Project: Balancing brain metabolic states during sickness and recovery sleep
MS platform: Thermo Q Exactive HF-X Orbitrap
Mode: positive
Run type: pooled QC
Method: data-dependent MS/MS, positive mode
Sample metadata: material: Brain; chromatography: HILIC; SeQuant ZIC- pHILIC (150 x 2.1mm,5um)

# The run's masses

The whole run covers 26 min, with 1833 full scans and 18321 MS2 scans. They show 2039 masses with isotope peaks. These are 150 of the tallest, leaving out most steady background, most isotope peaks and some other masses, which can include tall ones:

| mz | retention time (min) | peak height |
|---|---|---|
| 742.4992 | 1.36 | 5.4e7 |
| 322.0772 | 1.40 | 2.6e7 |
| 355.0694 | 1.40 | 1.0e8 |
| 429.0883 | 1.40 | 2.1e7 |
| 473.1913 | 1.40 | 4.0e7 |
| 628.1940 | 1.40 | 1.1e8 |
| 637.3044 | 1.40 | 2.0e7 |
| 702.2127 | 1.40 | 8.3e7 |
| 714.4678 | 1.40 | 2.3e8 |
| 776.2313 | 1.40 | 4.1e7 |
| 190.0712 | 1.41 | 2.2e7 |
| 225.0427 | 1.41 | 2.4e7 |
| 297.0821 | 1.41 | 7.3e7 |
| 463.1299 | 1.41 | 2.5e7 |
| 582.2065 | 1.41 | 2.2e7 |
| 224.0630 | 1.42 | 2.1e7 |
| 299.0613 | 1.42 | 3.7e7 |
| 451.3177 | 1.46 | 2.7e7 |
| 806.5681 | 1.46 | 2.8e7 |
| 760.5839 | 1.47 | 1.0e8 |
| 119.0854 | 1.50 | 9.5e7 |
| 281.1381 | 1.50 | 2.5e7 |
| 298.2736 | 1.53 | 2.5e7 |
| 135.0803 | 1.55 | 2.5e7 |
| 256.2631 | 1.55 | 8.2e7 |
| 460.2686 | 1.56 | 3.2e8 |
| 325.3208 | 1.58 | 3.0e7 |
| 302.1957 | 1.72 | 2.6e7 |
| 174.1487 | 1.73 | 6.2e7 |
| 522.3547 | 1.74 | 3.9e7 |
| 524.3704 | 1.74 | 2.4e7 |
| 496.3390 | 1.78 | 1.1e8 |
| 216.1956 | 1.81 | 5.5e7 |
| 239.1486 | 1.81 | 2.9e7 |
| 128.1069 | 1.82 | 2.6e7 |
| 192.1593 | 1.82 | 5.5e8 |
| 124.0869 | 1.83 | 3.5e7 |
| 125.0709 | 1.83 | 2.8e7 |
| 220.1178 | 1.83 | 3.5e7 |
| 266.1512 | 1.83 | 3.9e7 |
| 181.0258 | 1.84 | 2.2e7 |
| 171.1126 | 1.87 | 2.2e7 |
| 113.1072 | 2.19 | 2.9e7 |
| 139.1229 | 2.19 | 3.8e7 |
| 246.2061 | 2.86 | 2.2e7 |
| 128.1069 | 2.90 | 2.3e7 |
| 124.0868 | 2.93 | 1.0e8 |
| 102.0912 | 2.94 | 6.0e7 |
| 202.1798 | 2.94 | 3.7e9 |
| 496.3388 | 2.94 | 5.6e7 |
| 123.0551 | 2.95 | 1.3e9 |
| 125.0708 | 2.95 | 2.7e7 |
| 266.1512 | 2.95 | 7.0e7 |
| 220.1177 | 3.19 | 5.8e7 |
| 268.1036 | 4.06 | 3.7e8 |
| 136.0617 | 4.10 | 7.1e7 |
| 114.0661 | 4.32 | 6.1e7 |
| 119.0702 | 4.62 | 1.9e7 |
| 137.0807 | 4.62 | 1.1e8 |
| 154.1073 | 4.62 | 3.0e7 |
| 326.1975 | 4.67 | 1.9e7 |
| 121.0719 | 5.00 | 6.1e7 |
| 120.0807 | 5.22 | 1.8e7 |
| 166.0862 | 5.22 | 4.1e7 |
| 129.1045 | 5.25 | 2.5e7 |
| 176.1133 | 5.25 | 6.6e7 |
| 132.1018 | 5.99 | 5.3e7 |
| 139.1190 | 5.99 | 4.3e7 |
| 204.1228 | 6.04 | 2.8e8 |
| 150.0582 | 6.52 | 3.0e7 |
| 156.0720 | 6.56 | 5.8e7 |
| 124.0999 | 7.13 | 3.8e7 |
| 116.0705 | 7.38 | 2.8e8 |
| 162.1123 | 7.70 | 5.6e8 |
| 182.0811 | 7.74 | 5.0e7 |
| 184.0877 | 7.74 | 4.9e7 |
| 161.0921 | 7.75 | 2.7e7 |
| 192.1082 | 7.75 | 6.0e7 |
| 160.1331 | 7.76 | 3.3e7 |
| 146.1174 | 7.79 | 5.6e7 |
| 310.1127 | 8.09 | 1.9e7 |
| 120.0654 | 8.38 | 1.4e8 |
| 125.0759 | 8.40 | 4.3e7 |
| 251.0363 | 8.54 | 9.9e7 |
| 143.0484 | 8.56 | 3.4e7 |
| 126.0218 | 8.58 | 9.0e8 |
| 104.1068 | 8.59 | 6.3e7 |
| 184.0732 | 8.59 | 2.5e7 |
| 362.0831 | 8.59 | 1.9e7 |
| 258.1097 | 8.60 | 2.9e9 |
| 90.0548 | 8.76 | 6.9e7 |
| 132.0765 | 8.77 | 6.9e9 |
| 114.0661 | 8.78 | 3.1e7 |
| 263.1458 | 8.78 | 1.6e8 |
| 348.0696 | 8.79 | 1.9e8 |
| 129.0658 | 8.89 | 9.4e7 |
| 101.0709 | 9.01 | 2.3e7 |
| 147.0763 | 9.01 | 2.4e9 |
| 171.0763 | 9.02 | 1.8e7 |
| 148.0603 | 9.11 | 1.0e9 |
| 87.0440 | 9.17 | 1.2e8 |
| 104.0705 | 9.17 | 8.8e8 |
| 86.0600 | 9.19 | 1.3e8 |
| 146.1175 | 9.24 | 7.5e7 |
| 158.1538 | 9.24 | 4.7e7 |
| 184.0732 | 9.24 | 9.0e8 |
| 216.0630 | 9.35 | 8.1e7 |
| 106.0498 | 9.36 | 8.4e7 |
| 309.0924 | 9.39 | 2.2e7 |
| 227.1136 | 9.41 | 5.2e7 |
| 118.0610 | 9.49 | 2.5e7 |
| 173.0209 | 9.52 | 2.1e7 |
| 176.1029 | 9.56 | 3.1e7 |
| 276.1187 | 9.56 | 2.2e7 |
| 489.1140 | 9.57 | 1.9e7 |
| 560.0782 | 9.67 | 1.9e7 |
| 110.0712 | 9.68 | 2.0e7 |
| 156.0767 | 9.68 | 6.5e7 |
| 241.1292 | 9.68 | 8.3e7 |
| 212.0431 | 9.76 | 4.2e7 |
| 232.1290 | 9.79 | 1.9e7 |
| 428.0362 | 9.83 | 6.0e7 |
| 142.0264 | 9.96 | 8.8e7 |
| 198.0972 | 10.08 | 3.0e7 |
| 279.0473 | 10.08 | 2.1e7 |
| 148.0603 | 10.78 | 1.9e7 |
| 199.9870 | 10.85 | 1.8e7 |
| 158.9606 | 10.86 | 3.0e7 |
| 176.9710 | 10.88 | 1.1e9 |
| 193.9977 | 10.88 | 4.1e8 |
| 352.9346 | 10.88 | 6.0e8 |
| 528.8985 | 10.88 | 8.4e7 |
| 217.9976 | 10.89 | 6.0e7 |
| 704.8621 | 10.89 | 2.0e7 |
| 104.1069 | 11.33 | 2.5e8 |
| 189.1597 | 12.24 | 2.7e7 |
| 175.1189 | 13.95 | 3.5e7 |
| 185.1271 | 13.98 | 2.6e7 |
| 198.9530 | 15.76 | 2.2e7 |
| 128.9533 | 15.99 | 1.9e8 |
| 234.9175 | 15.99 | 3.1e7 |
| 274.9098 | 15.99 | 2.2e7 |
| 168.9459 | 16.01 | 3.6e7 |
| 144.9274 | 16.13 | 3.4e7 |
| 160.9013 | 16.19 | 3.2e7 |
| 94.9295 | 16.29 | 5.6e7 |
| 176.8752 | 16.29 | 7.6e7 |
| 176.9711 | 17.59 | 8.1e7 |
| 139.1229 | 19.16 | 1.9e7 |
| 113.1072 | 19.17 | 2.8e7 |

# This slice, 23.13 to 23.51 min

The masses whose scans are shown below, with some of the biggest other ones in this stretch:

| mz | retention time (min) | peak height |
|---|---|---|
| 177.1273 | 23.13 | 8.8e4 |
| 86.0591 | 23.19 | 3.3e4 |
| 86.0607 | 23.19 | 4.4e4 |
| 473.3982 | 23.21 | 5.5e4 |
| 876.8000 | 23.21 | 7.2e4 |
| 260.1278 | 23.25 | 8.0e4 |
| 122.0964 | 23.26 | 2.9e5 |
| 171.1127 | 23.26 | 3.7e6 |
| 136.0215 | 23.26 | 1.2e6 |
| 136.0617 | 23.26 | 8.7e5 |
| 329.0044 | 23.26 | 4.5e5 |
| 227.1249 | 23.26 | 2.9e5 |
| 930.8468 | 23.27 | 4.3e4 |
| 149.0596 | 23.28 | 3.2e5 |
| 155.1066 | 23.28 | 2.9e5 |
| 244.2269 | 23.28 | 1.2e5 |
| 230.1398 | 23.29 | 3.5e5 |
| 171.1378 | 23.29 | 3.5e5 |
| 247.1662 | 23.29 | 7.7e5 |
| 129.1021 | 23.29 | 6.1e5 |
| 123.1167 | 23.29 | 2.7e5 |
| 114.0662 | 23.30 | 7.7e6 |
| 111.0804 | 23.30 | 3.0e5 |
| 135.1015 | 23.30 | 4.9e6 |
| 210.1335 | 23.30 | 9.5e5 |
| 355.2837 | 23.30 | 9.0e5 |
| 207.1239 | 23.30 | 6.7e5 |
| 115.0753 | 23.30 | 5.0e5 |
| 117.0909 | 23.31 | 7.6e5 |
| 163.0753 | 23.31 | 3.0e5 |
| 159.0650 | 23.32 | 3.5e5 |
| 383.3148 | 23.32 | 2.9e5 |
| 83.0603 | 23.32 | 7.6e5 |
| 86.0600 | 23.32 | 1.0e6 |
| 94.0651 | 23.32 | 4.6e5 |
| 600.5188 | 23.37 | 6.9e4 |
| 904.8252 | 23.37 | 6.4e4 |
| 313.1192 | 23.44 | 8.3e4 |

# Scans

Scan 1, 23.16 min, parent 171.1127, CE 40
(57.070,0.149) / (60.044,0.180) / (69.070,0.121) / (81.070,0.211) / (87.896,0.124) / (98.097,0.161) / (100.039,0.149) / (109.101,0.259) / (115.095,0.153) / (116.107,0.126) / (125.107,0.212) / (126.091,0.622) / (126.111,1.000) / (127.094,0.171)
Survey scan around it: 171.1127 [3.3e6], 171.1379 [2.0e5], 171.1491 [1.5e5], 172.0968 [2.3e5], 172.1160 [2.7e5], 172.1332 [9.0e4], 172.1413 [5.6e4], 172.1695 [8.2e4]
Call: Neutral losses: CH3NO to 126.091, CH2O2 to 125.107. Peaks explained: 126.091 C7H12NO+, 125.107 C7H13N2+, 98.097 C6H12N+, 81.070 C6H9+, 60.044 C2H6NO+, 57.070 C4H9+. Ion C8H15N2O2+, likely [M+H]+ of C8H14N2O2; structure open. Estimated probability 0.77.
Chance of each structure for C8H14N2O2 [M+H]+: Levetiracetam, CCC(C(N)=O)N1CCCC1=O: 24%; other: 76%

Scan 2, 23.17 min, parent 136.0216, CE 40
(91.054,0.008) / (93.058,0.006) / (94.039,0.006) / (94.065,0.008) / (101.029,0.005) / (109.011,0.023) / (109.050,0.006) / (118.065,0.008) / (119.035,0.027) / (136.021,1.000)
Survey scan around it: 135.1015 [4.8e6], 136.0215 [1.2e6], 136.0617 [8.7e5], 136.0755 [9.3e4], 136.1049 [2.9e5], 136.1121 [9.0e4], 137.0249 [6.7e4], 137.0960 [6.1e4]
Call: Neutral losses: HCN to 109.011. Ion formula C7H6NS+; adduct and structure open. The spectrum may be mixed.

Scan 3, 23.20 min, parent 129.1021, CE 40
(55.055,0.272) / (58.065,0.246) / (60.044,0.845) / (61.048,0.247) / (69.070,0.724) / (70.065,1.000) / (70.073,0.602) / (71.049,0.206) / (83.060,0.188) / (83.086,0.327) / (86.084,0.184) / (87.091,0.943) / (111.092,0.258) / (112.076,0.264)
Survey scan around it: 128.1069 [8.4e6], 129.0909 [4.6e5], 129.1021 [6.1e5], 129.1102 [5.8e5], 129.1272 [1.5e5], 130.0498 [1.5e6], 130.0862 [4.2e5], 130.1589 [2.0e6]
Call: Neutral losses: C2H2O to 87.091. Tentative formulas, best first: C6H13N2O+ 0.95. The first would be C6H12N2O as [M+H]+. Assuming C6H13N2O+: assigned ions: 87.091 C4H11N2+, 70.065 C4H8N+. The spectrum may be mixed.

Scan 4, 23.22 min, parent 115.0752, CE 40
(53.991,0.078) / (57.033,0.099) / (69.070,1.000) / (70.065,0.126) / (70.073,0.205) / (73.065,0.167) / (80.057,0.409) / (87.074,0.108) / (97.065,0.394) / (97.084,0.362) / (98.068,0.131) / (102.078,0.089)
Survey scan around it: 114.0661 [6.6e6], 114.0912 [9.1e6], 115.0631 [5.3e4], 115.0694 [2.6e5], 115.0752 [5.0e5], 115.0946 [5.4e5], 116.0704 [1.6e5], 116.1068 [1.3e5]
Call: Neutral losses: H2O to 97.065, CH2O2 to 69.070. Low-mass fragments fit 97.065 C6H9O+, 73.065 C4H9O+, 70.065 C4H8N+, 69.070 C5H9+, 57.033 C3H5O+. The spectrum may be mixed.

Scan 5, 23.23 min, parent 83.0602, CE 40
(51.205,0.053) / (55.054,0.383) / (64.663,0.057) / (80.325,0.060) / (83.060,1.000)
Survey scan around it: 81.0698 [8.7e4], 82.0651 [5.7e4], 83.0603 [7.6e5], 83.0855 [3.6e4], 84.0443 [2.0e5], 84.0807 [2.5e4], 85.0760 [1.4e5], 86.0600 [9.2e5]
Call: Ion formula C4H7N2+; adduct and structure open. A better scan would help confirm this.

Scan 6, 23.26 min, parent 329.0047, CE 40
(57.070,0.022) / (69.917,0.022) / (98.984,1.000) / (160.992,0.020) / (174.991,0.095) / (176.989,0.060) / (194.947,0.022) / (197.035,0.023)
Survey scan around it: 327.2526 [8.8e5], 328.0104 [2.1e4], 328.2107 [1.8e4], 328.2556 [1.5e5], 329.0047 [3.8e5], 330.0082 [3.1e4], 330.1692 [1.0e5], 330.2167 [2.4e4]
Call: Tentative formulas, best first: C6H11N4O8P2+ 0.86; C7H11ClN4O7P+ 0.14. The first would be C6H10N4O8P2 as [M+H]+. Assuming C6H11N4O8P2+: assigned product ions: 174.991 C2H9O5P2+, 98.984 H4O4P+.

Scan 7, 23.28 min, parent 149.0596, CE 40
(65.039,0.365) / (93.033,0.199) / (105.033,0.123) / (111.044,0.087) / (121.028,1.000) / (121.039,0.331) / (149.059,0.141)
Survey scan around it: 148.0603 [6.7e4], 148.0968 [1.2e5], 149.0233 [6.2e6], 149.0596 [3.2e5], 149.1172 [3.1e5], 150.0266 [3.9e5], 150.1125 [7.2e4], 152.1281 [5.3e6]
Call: Fragments: 121.028 C7H5O2+, 105.033 C7H5O+, 93.033 C6H5O+, 65.039 C5H5+. Ion formula C9H9O2+; adduct and structure open. Estimated probability 1.00.
Chance of each structure for C9H10O3 [M+H-H2O]+: Ethyl salicylate, CCOC(=O)c1ccccc1O: 20%; 2-Ethoxybenzoic acid, CCOc1ccccc1C(=O)O: 3%; other: 77%

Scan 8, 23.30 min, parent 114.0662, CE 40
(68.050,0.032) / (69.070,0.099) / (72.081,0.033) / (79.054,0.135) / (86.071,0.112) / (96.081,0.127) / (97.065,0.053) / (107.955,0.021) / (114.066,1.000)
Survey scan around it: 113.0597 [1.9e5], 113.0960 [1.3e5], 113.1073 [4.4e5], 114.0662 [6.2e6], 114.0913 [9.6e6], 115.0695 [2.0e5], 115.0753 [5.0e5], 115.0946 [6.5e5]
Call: Neutral losses: CO to 86.071. Ion C4H8N3O+, likely [M+H]+ of C4H7N3O; structure open. The spectrum may be mixed.

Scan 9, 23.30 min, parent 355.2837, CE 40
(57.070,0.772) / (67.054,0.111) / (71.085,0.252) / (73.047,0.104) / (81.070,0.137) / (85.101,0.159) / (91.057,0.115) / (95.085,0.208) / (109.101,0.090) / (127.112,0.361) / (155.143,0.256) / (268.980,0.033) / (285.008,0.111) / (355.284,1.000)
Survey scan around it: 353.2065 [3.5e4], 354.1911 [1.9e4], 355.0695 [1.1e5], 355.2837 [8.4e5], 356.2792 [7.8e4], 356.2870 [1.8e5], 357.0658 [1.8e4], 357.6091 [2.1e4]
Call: Fragments: 127.112 C8H15O+, 57.070 C4H9+. Ion formula C21H39O4+; adduct and structure open. May be an in-source fragment. Estimated probability 0.98.

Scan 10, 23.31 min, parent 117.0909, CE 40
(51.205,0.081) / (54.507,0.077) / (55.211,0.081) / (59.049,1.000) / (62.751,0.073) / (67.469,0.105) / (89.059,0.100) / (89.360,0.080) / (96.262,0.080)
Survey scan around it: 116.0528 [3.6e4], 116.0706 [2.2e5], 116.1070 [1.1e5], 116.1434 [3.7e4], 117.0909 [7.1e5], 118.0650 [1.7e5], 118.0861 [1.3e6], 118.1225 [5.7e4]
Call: Neutral losses: C2H4 to 89.059. Fragment formulas: 89.059 C4H9O2+, 59.049 C3H7O+. Ion formula C6H13O2+; adduct and structure open. Estimated probability 1.00.

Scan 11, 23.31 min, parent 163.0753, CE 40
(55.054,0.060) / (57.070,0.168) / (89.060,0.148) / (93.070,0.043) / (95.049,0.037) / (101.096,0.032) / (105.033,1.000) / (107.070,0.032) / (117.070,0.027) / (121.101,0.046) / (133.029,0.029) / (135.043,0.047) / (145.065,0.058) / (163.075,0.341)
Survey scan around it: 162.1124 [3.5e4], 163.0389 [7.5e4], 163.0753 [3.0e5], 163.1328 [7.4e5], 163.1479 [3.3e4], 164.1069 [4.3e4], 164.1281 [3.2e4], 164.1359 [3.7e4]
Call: Assigned product ions: 145.065 C10H9O+, 135.043 C8H7O2+, 105.033 C7H5O+, 55.054 C4H7+. Ion formula C10H11O2+; adduct and structure open. Estimated probability 1.00.
Chance of each structure for C10H10O2 [M+H]+: Benzoylacetone, CC(=O)CC(=O)c1ccccc1: 29%; Allyl benzoate, C=CCOC(=O)c1ccccc1: 10%; other: 61%

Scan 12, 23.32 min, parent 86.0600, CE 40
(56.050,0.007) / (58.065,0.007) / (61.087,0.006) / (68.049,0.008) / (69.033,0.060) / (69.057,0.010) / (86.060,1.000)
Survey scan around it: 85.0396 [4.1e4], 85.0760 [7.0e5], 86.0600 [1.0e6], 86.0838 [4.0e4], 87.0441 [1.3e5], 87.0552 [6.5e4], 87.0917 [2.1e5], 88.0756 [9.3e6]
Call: Ion formula C4H8NO+; adduct and structure open. May be an in-source fragment. Estimated probability 1.00.

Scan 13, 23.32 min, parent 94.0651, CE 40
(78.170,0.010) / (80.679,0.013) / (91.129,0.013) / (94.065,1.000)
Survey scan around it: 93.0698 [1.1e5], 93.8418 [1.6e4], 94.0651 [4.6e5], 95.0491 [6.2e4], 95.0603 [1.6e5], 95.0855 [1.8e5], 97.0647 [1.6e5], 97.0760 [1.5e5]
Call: Ion formula probably C6H8N+. May be an in-source fragment.

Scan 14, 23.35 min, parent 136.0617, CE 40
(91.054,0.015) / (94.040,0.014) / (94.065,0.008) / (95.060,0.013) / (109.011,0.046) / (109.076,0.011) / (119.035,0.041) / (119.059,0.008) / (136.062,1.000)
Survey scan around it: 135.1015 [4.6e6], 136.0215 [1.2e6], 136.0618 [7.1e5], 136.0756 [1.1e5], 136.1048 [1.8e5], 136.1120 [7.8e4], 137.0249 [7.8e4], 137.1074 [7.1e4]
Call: Neutral losses: NH3 to 119.035. Fragments: 119.035 C5H3N4+, 94.040 C4H4N3+. Ion formula C5H6N5+; adduct and structure open. The spectrum may be mixed.

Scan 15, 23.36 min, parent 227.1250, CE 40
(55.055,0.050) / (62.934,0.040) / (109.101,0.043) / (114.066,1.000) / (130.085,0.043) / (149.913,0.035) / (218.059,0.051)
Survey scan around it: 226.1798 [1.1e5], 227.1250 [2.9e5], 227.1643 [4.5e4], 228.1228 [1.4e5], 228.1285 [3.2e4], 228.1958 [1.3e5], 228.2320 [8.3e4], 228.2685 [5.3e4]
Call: Ion C8H15N6O2+, likely [2M+H]+ of C4H7N3O; structure open. Another ion of the same compound would help confirm this. Estimated probability 0.75.

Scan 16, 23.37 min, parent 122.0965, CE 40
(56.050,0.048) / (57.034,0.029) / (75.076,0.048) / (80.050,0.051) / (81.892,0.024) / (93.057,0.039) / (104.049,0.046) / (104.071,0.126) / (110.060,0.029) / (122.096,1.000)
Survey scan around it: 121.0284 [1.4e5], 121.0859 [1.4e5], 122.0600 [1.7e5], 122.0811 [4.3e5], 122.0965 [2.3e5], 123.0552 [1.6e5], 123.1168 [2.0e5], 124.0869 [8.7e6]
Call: Neutral losses: C3H6 to 80.050. Fragment formulas: 80.050 C5H6N+, 56.050 C3H6N+. Ion C8H12N+, likely [M+H]+ of C8H11N; structure open. The spectrum may be mixed.

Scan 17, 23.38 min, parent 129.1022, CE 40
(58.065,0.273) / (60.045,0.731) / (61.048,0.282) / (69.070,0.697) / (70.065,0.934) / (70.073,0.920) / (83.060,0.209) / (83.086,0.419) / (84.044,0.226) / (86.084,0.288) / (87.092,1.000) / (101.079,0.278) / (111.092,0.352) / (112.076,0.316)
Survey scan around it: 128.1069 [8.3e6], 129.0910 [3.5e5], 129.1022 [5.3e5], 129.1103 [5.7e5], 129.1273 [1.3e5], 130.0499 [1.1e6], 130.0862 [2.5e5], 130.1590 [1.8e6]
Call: Neutral losses: NH3 to 112.076, H2O to 111.092, C2H2O to 87.092. Low-mass fragments fit 87.092 C4H11N2+, 83.086 C6H11+, 70.065 C4H8N+, 69.070 C5H9+, 60.045 C2H6NO+. Commonly read as 70.065 (proline immonium), though other structures fit. The spectrum may be mixed.

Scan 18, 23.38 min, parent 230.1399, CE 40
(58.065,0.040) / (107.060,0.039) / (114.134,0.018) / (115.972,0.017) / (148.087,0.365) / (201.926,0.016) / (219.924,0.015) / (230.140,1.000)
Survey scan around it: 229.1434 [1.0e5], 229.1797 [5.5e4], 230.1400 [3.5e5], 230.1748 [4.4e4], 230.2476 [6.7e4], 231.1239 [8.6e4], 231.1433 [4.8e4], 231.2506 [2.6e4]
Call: Assigned product ions: 148.087 C8H10N3+, 107.060 C6H7N2+, 58.065 C3H8N+. Ion formula probably C12H16N5+. Estimated probability 0.77.

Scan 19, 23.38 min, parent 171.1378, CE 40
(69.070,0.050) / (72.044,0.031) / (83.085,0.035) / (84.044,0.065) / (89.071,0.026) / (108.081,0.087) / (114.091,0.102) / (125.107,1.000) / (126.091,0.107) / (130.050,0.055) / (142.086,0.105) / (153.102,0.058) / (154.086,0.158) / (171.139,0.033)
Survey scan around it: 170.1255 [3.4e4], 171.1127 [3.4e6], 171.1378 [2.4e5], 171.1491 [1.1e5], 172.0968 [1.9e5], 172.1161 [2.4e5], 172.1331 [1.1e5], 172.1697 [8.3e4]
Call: Ion formula probably C10H19O2+. The spectrum may be mixed.

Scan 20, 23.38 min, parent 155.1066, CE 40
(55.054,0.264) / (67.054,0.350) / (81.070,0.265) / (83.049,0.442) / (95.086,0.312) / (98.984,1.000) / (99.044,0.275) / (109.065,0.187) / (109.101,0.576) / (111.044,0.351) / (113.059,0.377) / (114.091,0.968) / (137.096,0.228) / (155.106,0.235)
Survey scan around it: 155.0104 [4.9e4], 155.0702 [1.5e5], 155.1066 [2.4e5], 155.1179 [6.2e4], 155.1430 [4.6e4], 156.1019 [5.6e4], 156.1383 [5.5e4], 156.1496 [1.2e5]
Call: Neutral losses: C3H6 to 113.059, CH2O2 to 109.101, C2H4O2 to 95.086. Assigned ions: 113.059 C6H9O2+, 109.101 C8H13+, 83.049 C5H7O+. Ion C9H15O2+, likely [M+H]+ of C9H14O2; structure open. Estimated probability 0.89. The spectrum may be mixed.

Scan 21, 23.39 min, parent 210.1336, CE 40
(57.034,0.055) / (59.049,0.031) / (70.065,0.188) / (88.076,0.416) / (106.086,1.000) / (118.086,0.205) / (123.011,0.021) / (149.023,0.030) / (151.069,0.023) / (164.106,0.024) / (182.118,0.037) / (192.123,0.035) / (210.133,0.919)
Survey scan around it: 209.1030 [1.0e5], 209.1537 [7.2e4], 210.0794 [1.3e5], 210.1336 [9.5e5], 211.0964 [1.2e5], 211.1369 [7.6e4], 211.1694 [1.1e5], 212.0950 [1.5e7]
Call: Fragments: 118.086 C5H12NO2+, 106.086 C4H12NO2+, 88.076 C4H10NO+, 70.065 C4H8N+, 57.034 C3H5O+. Ion formula C8H20NO5+; adduct and structure open. Estimated probability 1.00. Likely class: Organonitrogen compounds.

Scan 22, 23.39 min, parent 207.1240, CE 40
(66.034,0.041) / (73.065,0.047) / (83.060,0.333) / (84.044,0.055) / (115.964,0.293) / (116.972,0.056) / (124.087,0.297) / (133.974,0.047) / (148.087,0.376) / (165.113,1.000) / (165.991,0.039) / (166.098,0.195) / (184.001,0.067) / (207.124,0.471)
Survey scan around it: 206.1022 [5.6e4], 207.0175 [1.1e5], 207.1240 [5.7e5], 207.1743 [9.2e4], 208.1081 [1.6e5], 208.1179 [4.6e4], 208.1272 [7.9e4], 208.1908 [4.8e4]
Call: Fragment formulas: 165.113 C8H13N4+, 148.087 C8H10N3+, 124.087 C6H10N3+, 83.060 C4H7N2+. Ion formula C10H15N4O+; adduct and structure open. Estimated probability 0.95.

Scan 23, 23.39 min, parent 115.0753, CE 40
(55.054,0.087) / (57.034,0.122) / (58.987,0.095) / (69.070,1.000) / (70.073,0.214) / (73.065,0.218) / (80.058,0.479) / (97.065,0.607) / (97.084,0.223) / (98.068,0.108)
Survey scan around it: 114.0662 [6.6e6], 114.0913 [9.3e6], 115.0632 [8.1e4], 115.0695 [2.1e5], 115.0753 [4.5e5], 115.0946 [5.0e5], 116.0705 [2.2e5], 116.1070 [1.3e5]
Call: Fragment formulas: 97.065 C6H9O+, 73.065 C4H9O+, 69.070 C5H9+. Ion C6H11O2+, likely [M+H]+ of C6H10O2; structure open. Estimated probability 1.00. Likely class: Lactones.
Chance of each structure for C6H10O2 [M+H]+: Caprolactone, O=C1CCCCCO1: 26%; Hexane-2,5-dione, CC(=O)CCC(C)=O: 4%; Gamma-Caprolactone, CCC1CCC(=O)O1: 4%; 3,4-hexanedione, CCC(=O)C(=O)CC: 4%; other: 62%

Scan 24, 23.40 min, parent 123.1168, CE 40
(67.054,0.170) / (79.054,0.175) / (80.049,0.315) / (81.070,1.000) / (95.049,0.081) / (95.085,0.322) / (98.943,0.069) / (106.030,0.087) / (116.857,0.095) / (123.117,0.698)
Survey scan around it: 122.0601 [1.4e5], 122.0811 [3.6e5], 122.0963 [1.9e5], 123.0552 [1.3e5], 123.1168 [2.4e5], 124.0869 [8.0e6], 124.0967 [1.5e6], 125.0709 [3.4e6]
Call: Fragments: 95.085 C7H11+, 81.070 C6H9+. Ion formula C9H15+; adduct and structure open. Estimated probability 1.00.

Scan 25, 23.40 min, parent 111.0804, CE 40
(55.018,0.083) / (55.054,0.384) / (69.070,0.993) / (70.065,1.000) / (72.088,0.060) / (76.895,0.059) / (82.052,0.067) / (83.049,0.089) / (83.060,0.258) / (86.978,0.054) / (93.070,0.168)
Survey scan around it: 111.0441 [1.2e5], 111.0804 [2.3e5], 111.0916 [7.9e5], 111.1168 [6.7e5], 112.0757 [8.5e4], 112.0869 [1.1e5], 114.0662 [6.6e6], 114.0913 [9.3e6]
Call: Neutral losses: C2H2O to 69.070. Low-mass fragments fit 93.070 C7H9+, 83.060 C4H7N2+, 70.065 C4H8N+, 69.070 C5H9+, 55.054 C4H7+. Commonly read as 70.065 (proline immonium), though other structures fit. The spectrum may be mixed.

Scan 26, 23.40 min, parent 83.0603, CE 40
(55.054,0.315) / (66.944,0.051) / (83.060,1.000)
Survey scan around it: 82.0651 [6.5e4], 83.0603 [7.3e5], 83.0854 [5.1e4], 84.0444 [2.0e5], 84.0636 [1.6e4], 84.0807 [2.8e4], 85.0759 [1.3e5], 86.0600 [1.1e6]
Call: Ion formula C4H7N2+; adduct and structure open. A better scan would help confirm this.

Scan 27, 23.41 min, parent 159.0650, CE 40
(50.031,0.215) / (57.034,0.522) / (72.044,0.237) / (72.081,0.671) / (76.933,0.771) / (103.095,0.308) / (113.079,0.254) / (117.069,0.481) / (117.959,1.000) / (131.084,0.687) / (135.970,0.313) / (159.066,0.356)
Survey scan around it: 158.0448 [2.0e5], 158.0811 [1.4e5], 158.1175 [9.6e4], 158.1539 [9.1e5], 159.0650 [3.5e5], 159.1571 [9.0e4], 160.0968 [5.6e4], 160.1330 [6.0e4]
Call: Ion formula probably C7H11O4+. A better scan would help confirm this. Some main peaks are unassigned, so the spectrum may be mixed.

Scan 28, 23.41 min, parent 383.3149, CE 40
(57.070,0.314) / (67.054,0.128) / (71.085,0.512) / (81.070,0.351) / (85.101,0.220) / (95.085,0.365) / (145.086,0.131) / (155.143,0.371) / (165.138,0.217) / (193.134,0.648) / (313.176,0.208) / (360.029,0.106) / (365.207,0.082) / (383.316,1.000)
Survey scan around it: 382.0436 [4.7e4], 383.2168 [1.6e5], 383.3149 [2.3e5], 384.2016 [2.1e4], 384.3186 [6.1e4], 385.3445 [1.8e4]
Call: Fragments: 155.143 C10H19O+, 95.085 C7H11+, 81.070 C6H9+, 71.085 C5H11+. Ion formula probably C23H43O4+. May be an in-source fragment. Estimated probability 0.50.

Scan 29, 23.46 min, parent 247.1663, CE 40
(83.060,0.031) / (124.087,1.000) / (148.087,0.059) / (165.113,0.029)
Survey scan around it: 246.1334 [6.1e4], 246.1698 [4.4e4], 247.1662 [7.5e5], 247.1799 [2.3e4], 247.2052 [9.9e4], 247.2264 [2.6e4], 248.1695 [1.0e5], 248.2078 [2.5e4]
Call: Peaks explained: 148.087 C8H10N3+, 124.087 C6H10N3+. Ion formula probably C12H19N6+. Estimated probability 0.74.

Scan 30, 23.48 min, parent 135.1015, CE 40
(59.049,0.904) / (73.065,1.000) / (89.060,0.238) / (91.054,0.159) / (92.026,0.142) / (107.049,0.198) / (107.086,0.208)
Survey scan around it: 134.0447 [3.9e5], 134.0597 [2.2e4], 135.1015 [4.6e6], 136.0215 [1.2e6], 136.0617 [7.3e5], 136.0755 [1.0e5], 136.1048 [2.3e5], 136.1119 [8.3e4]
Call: Neutral losses: C2H6O to 89.060. Assigned product ions: 73.065 C4H9O+, 59.049 C3H7O+. [M+H]+ of C6H14O3; a weak lead is 2-(2-Ethoxyethoxy)ethanol, CCOCCOCCO or something close to it. Estimated probability 0.52. Likely class: Organooxygen compounds.
Chance of each structure for C6H14O3 [M+H]+: 2-(2-Ethoxyethoxy)ethanol, CCOCCOCCO: 44%; other: 56%

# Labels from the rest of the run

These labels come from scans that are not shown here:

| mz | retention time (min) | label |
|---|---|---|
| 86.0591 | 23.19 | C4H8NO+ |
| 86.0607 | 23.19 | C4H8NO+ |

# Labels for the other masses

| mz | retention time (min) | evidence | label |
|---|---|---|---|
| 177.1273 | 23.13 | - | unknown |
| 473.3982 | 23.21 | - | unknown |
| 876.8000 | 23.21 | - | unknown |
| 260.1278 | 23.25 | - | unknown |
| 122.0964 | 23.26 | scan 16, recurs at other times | probably C8H11N [M+H]+ (the spectrum may be mixed) (perhaps background, or a peak's tail) |
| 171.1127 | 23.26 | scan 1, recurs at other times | probably C8H14N2O2 [M+H]+ (perhaps background, or a peak's tail) |
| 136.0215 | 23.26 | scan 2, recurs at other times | probably C7H6NS+ (the spectrum may be mixed) (perhaps background, or a peak's tail) |
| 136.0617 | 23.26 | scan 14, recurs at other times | probably C5H6N5+ (the spectrum may be mixed) (perhaps background, or a peak's tail) |
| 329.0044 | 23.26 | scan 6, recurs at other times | unknown (perhaps background, or a peak's tail) |
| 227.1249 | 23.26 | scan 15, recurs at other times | probably C4H7N3O [2M+H]+ (perhaps background, or a peak's tail) |
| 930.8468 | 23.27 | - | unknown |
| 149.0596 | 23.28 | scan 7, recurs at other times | C9H9O2+ (perhaps background, or a peak's tail) |
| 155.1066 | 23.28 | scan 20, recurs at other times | probably C9H14O2 [M+H]+ (the spectrum may be mixed) (perhaps background, or a peak's tail) |
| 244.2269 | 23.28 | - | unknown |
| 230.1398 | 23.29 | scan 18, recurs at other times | tentatively C12H16N5+ (perhaps background, or a peak's tail) |
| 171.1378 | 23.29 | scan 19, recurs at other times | tentatively C10H19O2+ (the spectrum may be mixed) (perhaps background, or a peak's tail) |
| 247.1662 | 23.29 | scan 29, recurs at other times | tentatively C12H19N6+ (perhaps background, or a peak's tail) |
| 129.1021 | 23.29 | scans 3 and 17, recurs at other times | unknown (perhaps background, or a peak's tail) |
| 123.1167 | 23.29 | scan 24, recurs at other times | C9H15+ (perhaps background, or a peak's tail) |
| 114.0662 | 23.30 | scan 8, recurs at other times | probably C4H7N3O [M+H]+ (the spectrum may be mixed) (perhaps background, or a peak's tail) |
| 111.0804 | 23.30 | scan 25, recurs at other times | unknown (perhaps background, or a peak's tail) |
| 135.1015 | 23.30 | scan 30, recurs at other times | tentatively 2-(2-Ethoxyethoxy)ethanol or an isomer, C6H14O3 [M+H]+, usually a lab contaminant (perhaps background, or a peak's tail) |
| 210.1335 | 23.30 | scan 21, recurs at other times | C8H20NO5+ (perhaps background, or a peak's tail) |
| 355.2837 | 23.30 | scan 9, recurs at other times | C21H39O4+ (perhaps background, or a peak's tail) |
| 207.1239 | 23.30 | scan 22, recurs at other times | C10H15N4O+ (perhaps background, or a peak's tail) |
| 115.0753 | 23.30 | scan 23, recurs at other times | probably C6H10O2 [M+H]+ (perhaps background, or a peak's tail) |
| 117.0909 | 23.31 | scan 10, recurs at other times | C6H13O2+ (perhaps background, or a peak's tail) |
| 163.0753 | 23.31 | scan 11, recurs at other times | C10H11O2+ (perhaps background, or a peak's tail) |
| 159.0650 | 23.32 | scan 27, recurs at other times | tentatively C7H11O4+ (the spectrum may be mixed) (perhaps background, or a peak's tail) |
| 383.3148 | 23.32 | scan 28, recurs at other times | tentatively C23H43O4+ (perhaps background, or a peak's tail) |
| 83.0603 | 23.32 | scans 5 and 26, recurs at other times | probably C4H7N2+ (perhaps background, or a peak's tail) |
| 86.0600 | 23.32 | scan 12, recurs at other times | C4H8NO+ (perhaps background, or a peak's tail) |
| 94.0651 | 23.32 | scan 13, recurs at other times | tentatively C6H8N+ (perhaps background, or a peak's tail) |
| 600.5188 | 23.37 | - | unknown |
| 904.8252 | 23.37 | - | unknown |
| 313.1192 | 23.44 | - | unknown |